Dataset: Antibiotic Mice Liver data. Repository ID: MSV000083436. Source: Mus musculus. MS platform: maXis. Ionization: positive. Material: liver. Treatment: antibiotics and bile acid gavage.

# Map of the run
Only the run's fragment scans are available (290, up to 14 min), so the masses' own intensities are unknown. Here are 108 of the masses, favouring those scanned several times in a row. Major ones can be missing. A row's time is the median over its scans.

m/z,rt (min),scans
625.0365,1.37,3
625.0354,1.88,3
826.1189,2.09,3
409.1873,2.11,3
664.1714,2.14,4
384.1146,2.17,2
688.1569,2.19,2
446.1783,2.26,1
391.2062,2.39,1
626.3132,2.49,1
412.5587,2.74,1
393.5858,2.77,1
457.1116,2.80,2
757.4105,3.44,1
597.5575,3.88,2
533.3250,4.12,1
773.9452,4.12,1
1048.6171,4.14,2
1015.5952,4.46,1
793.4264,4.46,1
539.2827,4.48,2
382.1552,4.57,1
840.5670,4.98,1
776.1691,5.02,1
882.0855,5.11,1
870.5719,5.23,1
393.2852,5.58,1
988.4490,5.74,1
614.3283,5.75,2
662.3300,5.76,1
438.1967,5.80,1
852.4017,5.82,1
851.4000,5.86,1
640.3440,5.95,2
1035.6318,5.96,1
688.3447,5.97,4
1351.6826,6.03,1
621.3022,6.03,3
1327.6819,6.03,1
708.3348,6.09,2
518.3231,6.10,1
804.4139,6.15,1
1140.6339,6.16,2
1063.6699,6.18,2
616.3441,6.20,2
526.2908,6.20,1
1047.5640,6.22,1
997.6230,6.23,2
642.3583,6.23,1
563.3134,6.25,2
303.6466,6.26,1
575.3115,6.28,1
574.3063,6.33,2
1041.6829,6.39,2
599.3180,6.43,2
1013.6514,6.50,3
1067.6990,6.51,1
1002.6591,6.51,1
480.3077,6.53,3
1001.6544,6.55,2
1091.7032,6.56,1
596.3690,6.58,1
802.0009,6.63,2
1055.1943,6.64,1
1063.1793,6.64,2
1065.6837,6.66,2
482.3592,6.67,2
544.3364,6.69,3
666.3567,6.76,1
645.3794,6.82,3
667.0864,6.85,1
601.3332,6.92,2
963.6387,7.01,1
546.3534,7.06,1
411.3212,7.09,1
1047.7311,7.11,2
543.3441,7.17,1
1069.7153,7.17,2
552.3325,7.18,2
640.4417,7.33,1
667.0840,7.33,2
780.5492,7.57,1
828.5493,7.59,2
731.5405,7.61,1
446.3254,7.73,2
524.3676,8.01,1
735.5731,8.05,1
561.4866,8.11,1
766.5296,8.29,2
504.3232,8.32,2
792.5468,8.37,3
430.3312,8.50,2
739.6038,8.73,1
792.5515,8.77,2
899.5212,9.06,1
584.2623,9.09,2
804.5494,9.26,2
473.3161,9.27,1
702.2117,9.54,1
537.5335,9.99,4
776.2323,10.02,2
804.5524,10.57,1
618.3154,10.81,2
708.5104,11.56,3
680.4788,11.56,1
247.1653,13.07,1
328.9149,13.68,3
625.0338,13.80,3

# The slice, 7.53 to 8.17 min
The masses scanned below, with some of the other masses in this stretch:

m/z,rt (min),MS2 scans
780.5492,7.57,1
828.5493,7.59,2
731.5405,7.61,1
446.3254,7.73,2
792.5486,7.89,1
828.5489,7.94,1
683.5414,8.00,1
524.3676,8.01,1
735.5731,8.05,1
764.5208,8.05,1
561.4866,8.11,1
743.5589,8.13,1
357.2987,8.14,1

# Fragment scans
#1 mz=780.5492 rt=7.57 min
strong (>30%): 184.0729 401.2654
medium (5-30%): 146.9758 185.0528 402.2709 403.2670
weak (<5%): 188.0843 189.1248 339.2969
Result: [M+H]+ of PC 36:5, C44H78NO8P (rule-based lipid annotation). Sum composition; the individual chains are not resolved.

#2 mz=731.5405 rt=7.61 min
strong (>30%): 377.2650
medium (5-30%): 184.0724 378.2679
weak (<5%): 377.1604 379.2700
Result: Composition C42H76NaO8+; not identified further. Confidence 0.94.
Peak assignments:
  377.2650 C21H38NaO4+

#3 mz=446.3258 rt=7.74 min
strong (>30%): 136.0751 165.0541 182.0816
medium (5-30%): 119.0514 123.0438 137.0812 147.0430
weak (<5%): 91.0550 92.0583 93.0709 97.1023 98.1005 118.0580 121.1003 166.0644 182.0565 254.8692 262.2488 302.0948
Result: Composition C27H44NO4+; not identified further. Confidence 1.00. Likely class: Carboxylic acids and derivatives.
Peak assignments:
  123.0438 C7H7O2+
  136.0751 C8H10NO+
  147.0430 C9H7O2+
  165.0541 C9H9O3+
  182.0816 C9H12NO3+

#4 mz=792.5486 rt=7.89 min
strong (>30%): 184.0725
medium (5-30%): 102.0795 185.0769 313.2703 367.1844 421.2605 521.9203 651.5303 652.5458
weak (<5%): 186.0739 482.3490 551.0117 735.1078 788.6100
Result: Precursor ion composition C45H79NO8P+; no structure assigned.

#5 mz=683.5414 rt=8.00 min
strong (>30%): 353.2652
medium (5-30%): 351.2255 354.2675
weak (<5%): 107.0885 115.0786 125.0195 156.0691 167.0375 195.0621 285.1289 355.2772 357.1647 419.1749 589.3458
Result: Composition C38H76NaO8+; not identified further. Confidence 0.95.
Peak assignments:
  353.2652 C19H38NaO4+

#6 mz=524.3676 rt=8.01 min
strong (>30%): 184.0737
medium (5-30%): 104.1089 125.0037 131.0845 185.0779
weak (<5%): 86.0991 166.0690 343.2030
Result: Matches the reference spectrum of LPC 18:0: C26H54NO7P, ion [M+H]+. The isomer LPC 18:0 or its isomer PC O-18:0 fits about as well. (lysophosphatidylcholine)

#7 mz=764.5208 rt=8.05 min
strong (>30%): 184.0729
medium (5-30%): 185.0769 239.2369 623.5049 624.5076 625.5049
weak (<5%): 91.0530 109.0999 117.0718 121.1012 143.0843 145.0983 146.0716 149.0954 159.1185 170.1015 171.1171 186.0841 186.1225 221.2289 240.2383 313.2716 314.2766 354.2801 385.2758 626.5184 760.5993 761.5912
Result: Composition C43H75NO8P+; not identified further. Confidence 0.99. Likely class: Glycerophospholipids.
Peak assignments:
  239.2369 C16H31O+
  354.2801 C24H36NO+
  623.5049 C41H67O4+
  624.5076 C37H71NO4P+

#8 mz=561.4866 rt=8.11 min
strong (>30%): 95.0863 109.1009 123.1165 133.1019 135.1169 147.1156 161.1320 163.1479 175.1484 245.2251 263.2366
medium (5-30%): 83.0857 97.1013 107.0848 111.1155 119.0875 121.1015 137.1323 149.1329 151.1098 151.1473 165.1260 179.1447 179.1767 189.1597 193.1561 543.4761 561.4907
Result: Composition C36H65O4+; not identified further. Confidence 1.00. Likely class: Fatty Acyls.
Peak assignments:
  83.0857 C6H11+
  97.1013 C7H13+
  107.0848 C8H11+
  109.1009 C8H13+
  111.1155 C8H15+
  121.1015 C9H13+
  123.1165 C9H15+
  135.1169 C10H15+
  137.1323 C10H17+
  147.1156 C11H15+
  149.1329 C11H17+
  151.1473 C11H19+
  161.1320 C12H17+
  163.1479 C12H19+
  165.1260 C11H17O+
  175.1484 C13H19+
  245.2251 C18H29+
  263.2366 C18H31O+
  543.4761 C36H63O3+ loss of H2O
  561.4907 precursor

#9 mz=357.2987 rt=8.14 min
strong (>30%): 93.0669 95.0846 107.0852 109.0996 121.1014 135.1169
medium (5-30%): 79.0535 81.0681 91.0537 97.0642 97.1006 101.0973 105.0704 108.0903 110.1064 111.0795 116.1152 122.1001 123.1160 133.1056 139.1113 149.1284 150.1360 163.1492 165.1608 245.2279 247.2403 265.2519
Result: [M+H]+ of C21H40O4. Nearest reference: MG 18:1; the fit is partial. Class: monoacylglycerol.
Peak assignments:
  79.0535 C6H7+
  95.0846 C7H11+
  97.0642 C6H9O+
  97.1006 C7H13+
  107.0852 C8H11+
  111.0795 C7H11O+
  121.1014 C9H13+
  123.1160 C9H15+
  135.1169 C10H15+
  139.1113 C9H15O+
  247.2403 C18H31+
  265.2519 C18H33O+ loss of C3H8O3

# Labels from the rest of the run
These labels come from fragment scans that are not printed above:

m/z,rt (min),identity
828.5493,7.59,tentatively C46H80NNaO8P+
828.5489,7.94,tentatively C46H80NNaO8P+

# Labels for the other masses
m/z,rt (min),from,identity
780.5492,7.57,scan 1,"PC 36:5, C44H78NO8P [M+H]+"
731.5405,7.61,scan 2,C42H76NaO8+
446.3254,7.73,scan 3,C27H44NO4+
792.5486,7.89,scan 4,C45H79NO8P+
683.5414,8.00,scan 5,C38H76NaO8+
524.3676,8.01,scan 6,"putatively LPC 18:0 or an isomer, C26H54NO7P [M+H]+"
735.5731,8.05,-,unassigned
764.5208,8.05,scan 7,C43H75NO8P+
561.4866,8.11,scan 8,C36H65O4+
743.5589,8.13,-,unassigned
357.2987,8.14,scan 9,"tentatively MG 18:1 or an isomer, C21H40O4 [M+H]+"